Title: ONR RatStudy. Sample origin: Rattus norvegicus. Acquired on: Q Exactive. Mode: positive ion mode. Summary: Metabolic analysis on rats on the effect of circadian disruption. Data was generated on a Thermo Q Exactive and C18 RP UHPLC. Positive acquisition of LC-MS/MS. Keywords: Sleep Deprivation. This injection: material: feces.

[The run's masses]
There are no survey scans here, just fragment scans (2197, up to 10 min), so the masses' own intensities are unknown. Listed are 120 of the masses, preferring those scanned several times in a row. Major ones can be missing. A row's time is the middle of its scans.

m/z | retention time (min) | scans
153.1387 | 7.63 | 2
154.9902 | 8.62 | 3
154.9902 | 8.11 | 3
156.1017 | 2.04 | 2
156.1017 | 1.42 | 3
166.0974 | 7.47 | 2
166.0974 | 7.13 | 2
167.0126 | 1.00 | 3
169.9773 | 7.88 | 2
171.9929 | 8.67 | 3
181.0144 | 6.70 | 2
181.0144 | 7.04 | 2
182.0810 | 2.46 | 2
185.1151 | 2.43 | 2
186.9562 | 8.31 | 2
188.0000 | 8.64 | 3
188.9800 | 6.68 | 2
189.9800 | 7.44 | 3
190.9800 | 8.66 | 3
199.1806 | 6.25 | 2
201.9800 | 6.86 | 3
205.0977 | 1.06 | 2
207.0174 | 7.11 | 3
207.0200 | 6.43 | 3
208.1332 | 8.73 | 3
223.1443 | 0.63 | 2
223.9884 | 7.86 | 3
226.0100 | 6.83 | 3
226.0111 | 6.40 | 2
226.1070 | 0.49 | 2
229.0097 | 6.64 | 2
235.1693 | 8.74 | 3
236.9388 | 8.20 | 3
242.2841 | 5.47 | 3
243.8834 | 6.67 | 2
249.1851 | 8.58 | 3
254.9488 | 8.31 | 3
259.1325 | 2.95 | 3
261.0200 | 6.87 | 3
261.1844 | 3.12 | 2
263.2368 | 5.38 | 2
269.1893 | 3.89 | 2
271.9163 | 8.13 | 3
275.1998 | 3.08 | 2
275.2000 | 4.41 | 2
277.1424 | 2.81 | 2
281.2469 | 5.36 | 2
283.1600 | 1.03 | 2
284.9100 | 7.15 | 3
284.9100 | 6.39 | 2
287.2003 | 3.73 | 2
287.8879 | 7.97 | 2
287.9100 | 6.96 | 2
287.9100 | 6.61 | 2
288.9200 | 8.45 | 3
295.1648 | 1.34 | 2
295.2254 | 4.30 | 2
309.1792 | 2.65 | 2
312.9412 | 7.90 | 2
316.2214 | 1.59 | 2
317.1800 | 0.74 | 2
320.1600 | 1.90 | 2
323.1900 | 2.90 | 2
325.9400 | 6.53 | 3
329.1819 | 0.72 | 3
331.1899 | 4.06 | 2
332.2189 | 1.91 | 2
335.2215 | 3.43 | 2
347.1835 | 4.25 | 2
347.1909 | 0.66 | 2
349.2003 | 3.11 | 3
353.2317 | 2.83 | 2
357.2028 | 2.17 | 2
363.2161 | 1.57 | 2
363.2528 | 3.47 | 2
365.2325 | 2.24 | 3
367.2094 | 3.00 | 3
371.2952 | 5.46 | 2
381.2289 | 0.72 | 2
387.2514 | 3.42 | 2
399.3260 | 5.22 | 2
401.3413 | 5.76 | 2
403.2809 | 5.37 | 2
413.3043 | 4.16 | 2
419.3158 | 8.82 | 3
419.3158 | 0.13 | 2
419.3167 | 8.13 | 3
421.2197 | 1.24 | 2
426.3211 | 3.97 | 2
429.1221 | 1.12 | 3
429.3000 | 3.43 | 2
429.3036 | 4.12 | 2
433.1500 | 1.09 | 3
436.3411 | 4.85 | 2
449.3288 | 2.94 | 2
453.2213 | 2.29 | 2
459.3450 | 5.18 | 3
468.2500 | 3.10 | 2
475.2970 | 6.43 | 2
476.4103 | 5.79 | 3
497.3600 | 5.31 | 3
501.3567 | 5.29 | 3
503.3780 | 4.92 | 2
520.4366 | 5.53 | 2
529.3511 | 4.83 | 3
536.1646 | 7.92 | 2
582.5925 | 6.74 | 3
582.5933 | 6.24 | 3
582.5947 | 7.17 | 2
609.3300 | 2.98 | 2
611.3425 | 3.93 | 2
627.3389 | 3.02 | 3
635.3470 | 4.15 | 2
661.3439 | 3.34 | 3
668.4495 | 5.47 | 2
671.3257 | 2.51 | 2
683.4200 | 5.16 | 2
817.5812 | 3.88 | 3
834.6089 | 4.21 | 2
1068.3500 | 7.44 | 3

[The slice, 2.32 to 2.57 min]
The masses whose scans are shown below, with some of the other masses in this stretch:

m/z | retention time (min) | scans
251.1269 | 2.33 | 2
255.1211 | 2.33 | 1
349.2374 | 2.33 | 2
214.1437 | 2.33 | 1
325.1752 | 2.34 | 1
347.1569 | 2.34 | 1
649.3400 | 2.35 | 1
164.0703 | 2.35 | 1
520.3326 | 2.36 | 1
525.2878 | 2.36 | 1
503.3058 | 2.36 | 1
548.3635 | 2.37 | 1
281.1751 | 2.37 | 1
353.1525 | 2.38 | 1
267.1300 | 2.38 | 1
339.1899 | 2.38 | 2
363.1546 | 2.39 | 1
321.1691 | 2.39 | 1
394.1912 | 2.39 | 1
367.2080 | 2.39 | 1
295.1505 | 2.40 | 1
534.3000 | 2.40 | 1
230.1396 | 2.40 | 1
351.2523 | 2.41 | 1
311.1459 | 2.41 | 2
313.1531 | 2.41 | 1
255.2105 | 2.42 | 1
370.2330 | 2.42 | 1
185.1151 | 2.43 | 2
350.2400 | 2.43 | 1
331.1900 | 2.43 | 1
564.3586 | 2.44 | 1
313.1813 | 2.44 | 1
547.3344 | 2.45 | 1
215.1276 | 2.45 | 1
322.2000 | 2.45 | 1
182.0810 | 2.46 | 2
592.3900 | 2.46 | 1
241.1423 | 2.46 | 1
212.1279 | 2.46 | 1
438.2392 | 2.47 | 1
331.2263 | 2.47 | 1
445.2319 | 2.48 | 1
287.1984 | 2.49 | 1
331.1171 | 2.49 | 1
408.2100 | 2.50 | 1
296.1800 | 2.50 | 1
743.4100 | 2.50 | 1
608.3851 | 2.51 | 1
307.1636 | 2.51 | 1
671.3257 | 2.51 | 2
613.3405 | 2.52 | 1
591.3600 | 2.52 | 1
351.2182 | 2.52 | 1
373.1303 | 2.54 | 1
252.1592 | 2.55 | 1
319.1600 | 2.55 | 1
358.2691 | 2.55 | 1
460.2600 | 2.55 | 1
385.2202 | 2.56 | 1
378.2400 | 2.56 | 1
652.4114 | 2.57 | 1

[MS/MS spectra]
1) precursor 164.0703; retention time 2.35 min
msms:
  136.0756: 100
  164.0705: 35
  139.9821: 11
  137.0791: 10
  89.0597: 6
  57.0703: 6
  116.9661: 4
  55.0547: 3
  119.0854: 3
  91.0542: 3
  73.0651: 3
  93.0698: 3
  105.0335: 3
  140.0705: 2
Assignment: Composition C9H10NO2+; not identified further. (p = 1.00).
Annotated peaks: 136.0756 C8H10NO+ | 164.0705 C9H10NO2+ (precursor)
Candidates for C9H11NO3 [M+H-H2O]+, with the chance of each: Tyrosine, NC(Cc1ccc(O)cc1)C(=O)O, p=15% | not listed, p=85%

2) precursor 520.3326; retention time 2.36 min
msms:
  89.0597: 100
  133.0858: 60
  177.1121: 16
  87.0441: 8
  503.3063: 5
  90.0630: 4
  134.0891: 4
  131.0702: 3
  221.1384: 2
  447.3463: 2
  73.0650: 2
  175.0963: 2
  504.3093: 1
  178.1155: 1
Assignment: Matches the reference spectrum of undecaethylene glycol. Formula C22H46O12, ion [M+NH4]+, structure C(COCCOCCOCCO)OCCOCCOCCOCCOCCOCCOCCO.
Annotated peaks: 73.0650 C4H9O+ | 87.0441 C4H7O2+ | 89.0597 C4H9O2+ (piece *CCOCCO) | 131.0702 C6H11O3+ | 175.0963 C8H15O4+ | 177.1121 C8H17O4+ (piece *CCOCCOCCOCCO) | 221.1384 C10H21O5+ (piece *CCOCCOCCOCCOCCO) | 503.3063 C22H47O12+

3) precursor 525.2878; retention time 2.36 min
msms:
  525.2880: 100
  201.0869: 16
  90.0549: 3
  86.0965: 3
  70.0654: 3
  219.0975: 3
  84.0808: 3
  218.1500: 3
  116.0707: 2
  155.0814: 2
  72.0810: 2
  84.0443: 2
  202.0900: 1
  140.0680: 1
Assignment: Elutes with scan 2, and the two masses fit one molecule, C22H46O12, as [M+NH4]+ there and [M+Na]+ here. Going by this scan only: Fragments with one fitting formula: 116.0707 C5H10NO2+, 90.0549 C3H8NO2+, 86.0965 C5H12N+, 84.0808 C5H10N+, 84.0443 C4H6NO+, 72.0810 C4H10N+, 70.0654 C4H8N+.

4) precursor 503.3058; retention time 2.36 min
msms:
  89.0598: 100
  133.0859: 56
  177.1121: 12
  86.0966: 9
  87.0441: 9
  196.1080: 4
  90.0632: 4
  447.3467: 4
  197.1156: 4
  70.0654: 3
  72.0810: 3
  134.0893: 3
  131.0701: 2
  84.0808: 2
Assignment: Comes out with scan 2, and together they fit one molecule, C22H46O12, as [M+NH4]+ there and [M+H]+ here. Level 2: undecaethylene glycol | C22H46O12 | [M+H]+ | OCCOCCOCCOCCOCCOCCOCCOCCOCCOCCOCCO.
Annotated peaks: 87.0441 C4H7O2+ | 89.0598 C4H9O2+ (piece *CCOCCO) | 131.0701 C6H11O3+ | 177.1121 C8H17O4+ (piece *CCOCCOCCOCCO)

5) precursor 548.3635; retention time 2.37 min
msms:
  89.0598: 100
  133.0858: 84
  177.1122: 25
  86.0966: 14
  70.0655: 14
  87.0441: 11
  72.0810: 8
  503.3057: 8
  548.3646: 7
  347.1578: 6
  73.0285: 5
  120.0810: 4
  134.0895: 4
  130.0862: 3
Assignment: Best ion formula, uncertain: C24H54NO12+. (p = 0.66).
Annotated peaks: 70.0655 C4H8N+ | 72.0810 C4H10N+ | 73.0285 C3H5O2+ | 86.0966 C5H12N+ | 87.0441 C4H7O2+ | 89.0598 C4H9O2+ | 120.0810 C8H10N+ | 177.1122 C8H17O4+ | 503.3057 C22H47O12+ | 548.3646 C24H54NO12+ (precursor)

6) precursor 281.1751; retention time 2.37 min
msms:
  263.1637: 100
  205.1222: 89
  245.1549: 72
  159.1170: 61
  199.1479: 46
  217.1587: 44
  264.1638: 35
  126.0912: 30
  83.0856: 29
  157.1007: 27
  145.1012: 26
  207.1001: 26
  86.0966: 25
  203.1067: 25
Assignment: Mass differences fit H2O to 263.1637, 2 H2O to 245.1549, CH2O2 + H2O to 217.1587. Fragments with one fitting formula: 159.1170 C12H15+, 145.1012 C11H13+, 86.0966 C5H12N+, 83.0856 C6H11+.

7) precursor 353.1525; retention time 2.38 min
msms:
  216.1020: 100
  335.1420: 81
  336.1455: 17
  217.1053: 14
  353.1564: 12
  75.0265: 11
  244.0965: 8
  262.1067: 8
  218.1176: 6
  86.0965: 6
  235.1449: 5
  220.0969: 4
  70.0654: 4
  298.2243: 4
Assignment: Ranked ion formulas (unconfirmed): C17H25N2O4S+, score 0.50. If right, neutral C17H24N2O4S, [M+H]+. Assuming C17H25N2O4S+: assigned ions: 335.1420 C17H23N2O3S+, 262.1067 C14H16NO4+, 244.0965 C14H14NO3+, 235.1449 C13H19N2O2+, 220.0969 C12H14NO3+, 218.1176 C13H16NO2+, 216.1020 C13H14NO2+, 86.0965 C5H12N+, 75.0265 C3H7S+, 70.0654 C4H8N+. Mass differences fit H2O to 335.1420.

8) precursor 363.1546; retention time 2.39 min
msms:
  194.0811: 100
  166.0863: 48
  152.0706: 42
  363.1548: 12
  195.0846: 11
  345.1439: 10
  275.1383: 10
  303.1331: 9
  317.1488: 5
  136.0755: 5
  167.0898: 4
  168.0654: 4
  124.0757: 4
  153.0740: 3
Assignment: Best ion formula, uncertain: C18H23N2O6+. (p = 0.50).
Annotated peaks: 136.0755 C8H10NO+ | 152.0706 C8H10NO2+ | 166.0863 C9H12NO2+ | 168.0654 C8H10NO3+ | 194.0811 C10H12NO3+ | 275.1383 C15H19N2O3+ | 303.1331 C16H19N2O4+ | 317.1488 C17H21N2O4+ | 345.1439 C18H21N2O5+ | 363.1548 C18H23N2O6+ (precursor)

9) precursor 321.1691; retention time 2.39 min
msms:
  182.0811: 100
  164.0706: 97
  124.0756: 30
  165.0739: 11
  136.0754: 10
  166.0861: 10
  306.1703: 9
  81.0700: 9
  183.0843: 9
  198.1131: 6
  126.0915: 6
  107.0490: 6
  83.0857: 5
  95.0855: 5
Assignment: Best ion formula, uncertain: C16H26NaO5+. This spectrum alone may not be enough to confirm it. Much of the strong signal is not assigned to this ion.

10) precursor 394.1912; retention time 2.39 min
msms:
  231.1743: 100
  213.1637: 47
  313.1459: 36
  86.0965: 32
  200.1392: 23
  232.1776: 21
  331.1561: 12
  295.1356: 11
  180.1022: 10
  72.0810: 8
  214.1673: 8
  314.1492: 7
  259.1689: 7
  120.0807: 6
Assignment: Fragments with one fitting formula: 120.0807 C8H10N+, 86.0965 C5H12N+, 72.0810 C4H10N+.

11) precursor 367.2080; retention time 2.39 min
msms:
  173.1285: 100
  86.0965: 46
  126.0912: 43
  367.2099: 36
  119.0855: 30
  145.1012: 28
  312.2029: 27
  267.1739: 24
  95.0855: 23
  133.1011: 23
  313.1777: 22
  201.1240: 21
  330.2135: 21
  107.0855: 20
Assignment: Mass differences fit 3 H2O to 313.1777. Fragments with one fitting formula: 145.1012 C11H13+, 119.0855 C9H11+, 107.0855 C8H11+, 95.0855 C7H11+, 86.0965 C5H12N+.

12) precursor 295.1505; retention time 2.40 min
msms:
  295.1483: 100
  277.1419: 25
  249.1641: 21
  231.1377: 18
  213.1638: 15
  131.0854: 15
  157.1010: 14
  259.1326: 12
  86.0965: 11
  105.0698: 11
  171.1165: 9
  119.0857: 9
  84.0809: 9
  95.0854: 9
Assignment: Fragments with one fitting formula: 171.1165 C13H15+, 157.1010 C12H13+, 131.0854 C10H11+, 119.0857 C9H11+, 105.0698 C8H9+, 95.0854 C7H11+, 86.0965 C5H12N+, 84.0809 C5H10N+.

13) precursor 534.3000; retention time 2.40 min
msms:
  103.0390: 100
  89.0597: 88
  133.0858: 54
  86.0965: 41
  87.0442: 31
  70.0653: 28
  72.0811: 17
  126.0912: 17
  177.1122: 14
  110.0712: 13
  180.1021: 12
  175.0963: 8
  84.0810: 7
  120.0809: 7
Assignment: Fragments with one fitting formula: 120.0809 C8H10N+, 103.0390 C4H7O3+, 89.0597 C4H9O2+, 87.0442 C4H7O2+, 86.0965 C5H12N+, 84.0810 C5H10N+, 72.0811 C4H10N+, 70.0653 C4H8N+.

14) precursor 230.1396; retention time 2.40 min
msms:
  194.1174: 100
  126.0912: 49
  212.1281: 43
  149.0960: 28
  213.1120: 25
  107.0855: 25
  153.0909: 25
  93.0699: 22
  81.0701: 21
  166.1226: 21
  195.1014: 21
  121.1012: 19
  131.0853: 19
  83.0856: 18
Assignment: C11H20NO4+; most likely C11H19NO4 as [M+H]+. No structure assigned. (p = 0.84).
Annotated peaks: 81.0701 C6H9+ | 83.0856 C6H11+ | 93.0699 C7H9+ | 107.0855 C8H11+ | 126.0912 C7H12NO+ | 131.0853 C10H11+ | 149.0960 C10H13O+ | 153.0909 C9H13O2+ | 166.1226 C10H16NO+ | 194.1174 C11H16NO2+ | 195.1014 C11H15O3+ | 212.1281 C11H18NO3+ | 213.1120 C11H17O4+

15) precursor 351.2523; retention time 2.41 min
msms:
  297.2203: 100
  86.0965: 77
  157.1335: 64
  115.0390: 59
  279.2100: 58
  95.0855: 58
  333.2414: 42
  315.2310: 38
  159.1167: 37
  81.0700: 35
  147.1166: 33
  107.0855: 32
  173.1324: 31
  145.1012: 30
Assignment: Mass differences fit H2O to 333.2414, 2 H2O to 315.2310, 3 H2O to 297.2203. Fragments with one fitting formula: 173.1324 C13H17+, 159.1167 C12H15+, 147.1166 C11H15+, 145.1012 C11H13+, 115.0390 C5H7O3+, 107.0855 C8H11+, 95.0855 C7H11+, 86.0965 C5H12N+, 81.0700 C6H9+.

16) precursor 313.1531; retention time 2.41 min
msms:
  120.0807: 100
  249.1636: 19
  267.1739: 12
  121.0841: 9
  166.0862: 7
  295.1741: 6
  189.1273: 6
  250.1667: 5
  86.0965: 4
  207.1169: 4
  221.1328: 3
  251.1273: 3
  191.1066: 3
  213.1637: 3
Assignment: Phe-Phe, NC(Cc1ccccc1)C(=O)NC(Cc1ccccc1)C(=O)O or a close isomer (C18H20N2O3, [M+H]+). (p = 0.97).
Annotated peaks: 86.0965 C5H12N+ | 120.0807 C8H10N+ | 166.0862 C9H12NO2+ | 189.1273 C13H17O+ | 207.1169 C16H15+

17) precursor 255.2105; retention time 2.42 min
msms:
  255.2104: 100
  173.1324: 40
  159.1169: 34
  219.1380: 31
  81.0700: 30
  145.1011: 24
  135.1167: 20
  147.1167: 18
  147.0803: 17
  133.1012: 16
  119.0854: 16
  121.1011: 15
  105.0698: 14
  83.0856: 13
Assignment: Composition C19H27+; not identified further. (p = 1.00).
Annotated peaks: 81.0700 C6H9+ | 83.0856 C6H11+ | 105.0698 C8H9+ | 119.0854 C9H11+ | 135.1167 C10H15+ | 145.1011 C11H13+ | 147.1167 C11H15+ | 159.1169 C12H15+ | 173.1324 C13H17+ | 255.2104 C19H27+ (precursor)

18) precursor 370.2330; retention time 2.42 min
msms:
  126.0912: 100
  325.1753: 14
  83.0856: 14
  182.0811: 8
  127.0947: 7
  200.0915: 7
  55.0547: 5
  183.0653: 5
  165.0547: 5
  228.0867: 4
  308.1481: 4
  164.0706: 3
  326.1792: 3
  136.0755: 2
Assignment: Best ion formula, uncertain: C18H32N3O5+. Another ion of the same compound would help confirm this. (p = 0.62).
Annotated peaks: 55.0547 C4H7+ | 83.0856 C6H11+ | 126.0912 C7H12NO+ | 165.0547 C9H9O3+ | 182.0811 C9H12NO3+ | 183.0653 C9H11O4+ | 200.0915 C9H14NO4+ | 325.1753 C16H25N2O5+

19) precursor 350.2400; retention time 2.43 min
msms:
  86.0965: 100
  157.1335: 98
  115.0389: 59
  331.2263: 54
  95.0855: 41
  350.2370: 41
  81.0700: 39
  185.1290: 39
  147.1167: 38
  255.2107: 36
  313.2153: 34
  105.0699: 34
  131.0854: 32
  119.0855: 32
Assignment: Fragments with one fitting formula: 147.1167 C11H15+, 131.0854 C10H11+, 119.0855 C9H11+, 115.0389 C5H7O3+, 105.0699 C8H9+, 95.0855 C7H11+, 86.0965 C5H12N+, 81.0700 C6H9+.

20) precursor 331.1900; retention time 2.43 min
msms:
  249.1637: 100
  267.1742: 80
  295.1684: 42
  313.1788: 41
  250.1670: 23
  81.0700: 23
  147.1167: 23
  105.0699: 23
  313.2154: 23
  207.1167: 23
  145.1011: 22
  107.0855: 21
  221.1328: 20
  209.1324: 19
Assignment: Level 4: C20H27O4+.
Annotated peaks: 81.0700 C6H9+ | 105.0699 C8H9+ | 107.0855 C8H11+ | 145.1011 C11H13+ | 147.1167 C11H15+ | 209.1324 C16H17+ | 221.1328 C17H17+ | 249.1637 C19H21+ | 267.1742 C19H23O+ | 295.1684 C20H23O2+ | 313.1788 C20H25O3+

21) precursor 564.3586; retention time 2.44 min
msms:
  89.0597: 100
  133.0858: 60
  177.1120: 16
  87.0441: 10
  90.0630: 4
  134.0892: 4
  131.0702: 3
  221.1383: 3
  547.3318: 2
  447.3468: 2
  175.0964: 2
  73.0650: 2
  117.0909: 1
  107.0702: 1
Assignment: C24H50O13, seen as [M+NH4]+. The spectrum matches dodecaethylene glycol, OCCOCCOCCOCCOCCOCCOCCOCCOCCOCCOCCOCCO (MSI level 2). Regioisomers cannot be ruled out by MS2.
Annotated peaks: 73.0650 C4H9O+ | 87.0441 C4H7O2+ | 89.0597 C4H9O2+ (piece *CCOCCO) | 117.0909 C6H13O2+ | 131.0702 C6H11O3+ | 175.0964 C8H15O4+ | 177.1120 C8H17O4+ (piece *CCOCCOCCOCCO) | 221.1383 C10H21O5+ (piece *CCOCCOCCOCCOCCO) | 547.3318 C24H51O13+

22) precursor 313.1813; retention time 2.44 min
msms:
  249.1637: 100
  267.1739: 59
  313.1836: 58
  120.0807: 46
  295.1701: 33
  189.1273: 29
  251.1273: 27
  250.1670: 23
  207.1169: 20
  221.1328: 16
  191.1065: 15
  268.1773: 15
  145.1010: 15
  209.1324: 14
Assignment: Mass differences fit H2O to 295.1701. Fragments with one fitting formula: 145.1010 C11H13+.

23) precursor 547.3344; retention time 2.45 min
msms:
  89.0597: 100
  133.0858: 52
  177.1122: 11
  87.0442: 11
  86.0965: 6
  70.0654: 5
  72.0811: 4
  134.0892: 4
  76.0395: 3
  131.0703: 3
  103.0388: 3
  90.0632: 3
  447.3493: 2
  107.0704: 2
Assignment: Elutes with scan 21, and the two masses fit one molecule, C24H50O13, as [M+NH4]+ there and [M+H]+ here. Likely dodecaethylene glycol, OCCOCCOCCOCCOCCOCCOCCOCCOCCOCCOCCOCCO (C24H50O13, [M+H]+). (p = 0.83). Class: Organooxygen compounds.
Annotated peaks: 87.0442 C4H7O2+ | 89.0597 C4H9O2+ (piece *CCOCCO) | 177.1122 C8H17O4+ (piece *CCOCCOCCOCCO)
Candidates for C24H50O13 [M+H]+, with the chance of each: dodecaethylene glycol, OCCOCCOCCOCCOCCOCCOCCOCCOCCOCCOCCOCCO, p=83% | not listed, p=17%

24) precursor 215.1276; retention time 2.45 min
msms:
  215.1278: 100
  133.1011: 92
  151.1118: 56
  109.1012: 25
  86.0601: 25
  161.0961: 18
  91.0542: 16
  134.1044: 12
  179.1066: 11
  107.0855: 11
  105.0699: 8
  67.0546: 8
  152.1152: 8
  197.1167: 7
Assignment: C11H19O4+; most likely C11H18O4 as [M+H]+. No structure assigned. (p = 0.99).
Annotated peaks: 67.0546 C5H7+ | 91.0542 C7H7+ | 105.0699 C8H9+ | 107.0855 C8H11+ | 109.1012 C8H13+ | 151.1118 C10H15O+ | 161.0961 C11H13O+ | 179.1066 C11H15O2+ | 197.1167 C11H17O3+ | 215.1278 C11H19O4+ (precursor)

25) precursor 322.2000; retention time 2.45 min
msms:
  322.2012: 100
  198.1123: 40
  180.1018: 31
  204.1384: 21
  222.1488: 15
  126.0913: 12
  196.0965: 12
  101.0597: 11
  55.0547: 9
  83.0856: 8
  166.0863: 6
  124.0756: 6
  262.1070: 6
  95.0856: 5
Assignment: Best ion formula, uncertain: C18H28NO4+. (p = 0.79).
Annotated peaks: 55.0547 C4H7+ | 83.0856 C6H11+ | 95.0856 C7H11+ | 101.0597 C5H9O2+ | 124.0756 C7H10NO+ | 126.0913 C7H12NO+ | 166.0863 C9H12NO2+ | 180.1018 C10H14NO2+ | 196.0965 C10H14NO3+ | 198.1123 C10H16NO3+ | 204.1384 C13H18NO+ | 222.1488 C13H20NO2+ | 322.2012 C18H28NO4+ (precursor)

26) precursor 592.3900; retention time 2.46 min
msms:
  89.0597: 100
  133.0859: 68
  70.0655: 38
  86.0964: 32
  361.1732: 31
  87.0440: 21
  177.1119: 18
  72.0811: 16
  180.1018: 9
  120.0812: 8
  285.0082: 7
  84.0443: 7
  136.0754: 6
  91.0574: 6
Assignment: Best ion formula, uncertain: C26H58NO13+. (p = 0.90).
Annotated peaks: 87.0440 C4H7O2+ | 89.0597 C4H9O2+ | 177.1119 C8H17O4+ | 180.1018 C10H14NO2+

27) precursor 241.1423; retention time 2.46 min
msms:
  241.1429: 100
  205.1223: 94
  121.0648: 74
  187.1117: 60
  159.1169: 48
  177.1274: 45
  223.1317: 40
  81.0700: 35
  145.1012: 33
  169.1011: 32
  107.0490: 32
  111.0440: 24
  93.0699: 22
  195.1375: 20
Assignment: Mass differences fit H2O to 223.1317, 2 H2O to 205.1223, 3 H2O to 187.1117, CH2O2 + H2O to 177.1274. Fragments with one fitting formula: 93.0699 C7H9+, 81.0700 C6H9+.

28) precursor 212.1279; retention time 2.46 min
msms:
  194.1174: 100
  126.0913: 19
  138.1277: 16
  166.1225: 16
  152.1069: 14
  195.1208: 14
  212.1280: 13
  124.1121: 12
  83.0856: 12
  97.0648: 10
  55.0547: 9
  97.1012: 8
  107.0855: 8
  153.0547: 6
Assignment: Elutes with scan 14, and together they fit one molecule, C11H19NO4, as [M+H]+ there and [M+H-H2O]+ here. So this ion is probably C11H18NO3+.
Annotated peaks: 55.0547 C4H7+ | 83.0856 C6H11+ | 97.0648 C6H9O+ | 97.1012 C7H13+ | 107.0855 C8H11+ | 124.1121 C8H14N+ | 126.0913 C7H12NO+ | 138.1277 C9H16N+ | 152.1069 C9H14NO+ | 153.0547 C8H9O3+ | 166.1225 C10H16NO+ | 194.1174 C11H16NO2+ | 212.1280 C11H18NO3+ (precursor)

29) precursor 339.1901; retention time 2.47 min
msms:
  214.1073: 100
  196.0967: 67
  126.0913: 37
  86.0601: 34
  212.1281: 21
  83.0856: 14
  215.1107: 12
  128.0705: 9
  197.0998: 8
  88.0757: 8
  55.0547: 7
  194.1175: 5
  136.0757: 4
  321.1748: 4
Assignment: Ranked ion formulas (unconfirmed): C17H27N2O5+, score 0.75. Assuming C17H27N2O5+: fragments: 214.1073 C10H16NO4+, 212.1281 C11H18NO3+, 196.0967 C10H14NO3+, 194.1175 C11H16NO2+, 136.0757 C8H10NO+, 128.0705 C6H10NO2+, 126.0913 C7H12NO+, 88.0757 C4H10NO+, 86.0601 C4H8NO+, 83.0856 C6H11+, 55.0547 C4H7+.

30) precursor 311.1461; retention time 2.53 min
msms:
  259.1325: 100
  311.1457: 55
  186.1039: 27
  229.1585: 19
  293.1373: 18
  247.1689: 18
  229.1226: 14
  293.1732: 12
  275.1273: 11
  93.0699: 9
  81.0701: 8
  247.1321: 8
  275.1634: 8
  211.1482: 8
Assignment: Best ion formula, uncertain: C14H24NaO6+. This spectrum alone may not be enough to confirm it.

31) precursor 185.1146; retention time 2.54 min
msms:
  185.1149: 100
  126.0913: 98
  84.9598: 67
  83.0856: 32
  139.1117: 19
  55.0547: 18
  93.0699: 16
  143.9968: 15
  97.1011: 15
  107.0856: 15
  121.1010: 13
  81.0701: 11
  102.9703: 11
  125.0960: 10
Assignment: No annotation.

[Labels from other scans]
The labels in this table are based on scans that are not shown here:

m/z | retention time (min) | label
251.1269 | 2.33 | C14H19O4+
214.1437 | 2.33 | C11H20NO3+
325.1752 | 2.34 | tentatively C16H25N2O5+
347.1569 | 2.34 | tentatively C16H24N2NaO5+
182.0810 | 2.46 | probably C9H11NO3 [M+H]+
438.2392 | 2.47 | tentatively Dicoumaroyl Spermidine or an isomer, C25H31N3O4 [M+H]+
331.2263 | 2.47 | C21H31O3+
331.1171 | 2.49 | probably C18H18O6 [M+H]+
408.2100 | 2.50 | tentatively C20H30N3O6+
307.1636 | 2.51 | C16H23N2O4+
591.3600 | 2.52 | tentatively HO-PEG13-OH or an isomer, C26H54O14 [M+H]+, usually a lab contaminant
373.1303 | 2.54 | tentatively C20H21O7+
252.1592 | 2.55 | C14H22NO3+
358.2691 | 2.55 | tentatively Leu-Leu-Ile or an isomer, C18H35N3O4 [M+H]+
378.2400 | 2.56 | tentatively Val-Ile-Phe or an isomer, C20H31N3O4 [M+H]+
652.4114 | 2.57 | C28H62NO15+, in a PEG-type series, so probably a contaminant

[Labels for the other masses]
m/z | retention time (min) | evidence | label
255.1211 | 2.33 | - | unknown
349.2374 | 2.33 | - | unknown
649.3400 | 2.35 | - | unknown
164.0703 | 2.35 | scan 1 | C9H10NO2+
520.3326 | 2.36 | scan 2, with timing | probably [M+NH4]+ of the molecule that gives 503.3058 (putatively undecaethylene glycol), usually a lab contaminant
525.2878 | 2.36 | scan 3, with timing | probably [M+Na]+ of the molecule that gives 503.3058 (putatively undecaethylene glycol), usually a lab contaminant
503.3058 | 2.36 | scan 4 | putatively undecaethylene glycol, C22H46O12 [M+H]+, usually a lab contaminant
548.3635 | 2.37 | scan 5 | tentatively C24H54NO12+, in a PEG-type series, so probably a contaminant
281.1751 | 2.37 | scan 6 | unknown
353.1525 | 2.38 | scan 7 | unknown
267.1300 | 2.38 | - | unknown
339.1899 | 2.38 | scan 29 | unknown
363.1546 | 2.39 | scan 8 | tentatively C18H23N2O6+
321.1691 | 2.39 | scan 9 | tentatively C16H26NaO5+ (the spectrum may be mixed)
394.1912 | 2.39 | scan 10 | unknown
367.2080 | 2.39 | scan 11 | unknown
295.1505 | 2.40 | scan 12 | unknown
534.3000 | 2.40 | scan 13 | unknown
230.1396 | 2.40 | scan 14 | probably C11H19NO4 [M+H]+
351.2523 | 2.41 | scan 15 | unknown
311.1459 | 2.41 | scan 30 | tentatively C14H24NaO6+
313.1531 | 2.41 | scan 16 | Phe-Phe or an isomer, C18H20N2O3 [M+H]+
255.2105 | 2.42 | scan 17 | C19H27+
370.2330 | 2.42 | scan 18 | tentatively C18H32N3O5+
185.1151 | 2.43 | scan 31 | unknown
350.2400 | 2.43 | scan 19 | unknown
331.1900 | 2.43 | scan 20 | C20H27O4+
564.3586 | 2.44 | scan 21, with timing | probably [M+NH4]+ of the molecule that gives 547.3344 (likely dodecaethylene glycol), usually a lab contaminant
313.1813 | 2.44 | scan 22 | unknown
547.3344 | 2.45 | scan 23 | likely dodecaethylene glycol, C24H50O13 [M+H]+, usually a lab contaminant
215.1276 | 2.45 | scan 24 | probably C11H18O4 [M+H]+
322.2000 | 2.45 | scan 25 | tentatively C18H28NO4+
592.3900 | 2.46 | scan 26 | tentatively C26H58NO13+, in a PEG-type series, so probably a contaminant
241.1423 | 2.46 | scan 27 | unknown
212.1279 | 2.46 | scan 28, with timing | probably [M+H-H2O]+ of the molecule that gives 230.1396 (C11H19NO4)
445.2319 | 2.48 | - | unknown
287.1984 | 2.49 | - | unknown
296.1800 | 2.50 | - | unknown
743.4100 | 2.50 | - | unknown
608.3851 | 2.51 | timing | probably [M+NH4]+ of the molecule that gives 591.3600 (tentatively HO-PEG13-OH or an isomer), usually a lab contaminant
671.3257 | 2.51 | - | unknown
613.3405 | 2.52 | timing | probably [M+Na]+ of the molecule that gives 591.3600 (tentatively HO-PEG13-OH or an isomer), usually a lab contaminant
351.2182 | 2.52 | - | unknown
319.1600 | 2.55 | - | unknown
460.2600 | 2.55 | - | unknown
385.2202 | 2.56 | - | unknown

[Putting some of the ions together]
- At 2.36 min, 3 masses probably come from one molecule, putatively undecaethylene glycol (C22H46O12), usually a lab contaminant: 503.3058 [M+H]+, 525.2878 [M+Na]+ and 520.3326 [M+NH4]+.
- At 2.40 min, 2 masses probably come from one molecule, C11H19NO4: 230.1396 [M+H]+ and 212.1279 [M+H-H2O]+.
- At 2.45 min, 2 masses probably come from one molecule, likely dodecaethylene glycol (C24H50O13), usually a lab contaminant: 547.3344 [M+H]+ and 564.3586 [M+NH4]+.
- At 2.52 min, 3 masses probably come from one molecule, tentatively HO-PEG13-OH or an isomer (C26H54O14), usually a lab contaminant: 591.3600 [M+H]+, 613.3405 [M+Na]+ and 608.3851 [M+NH4]+.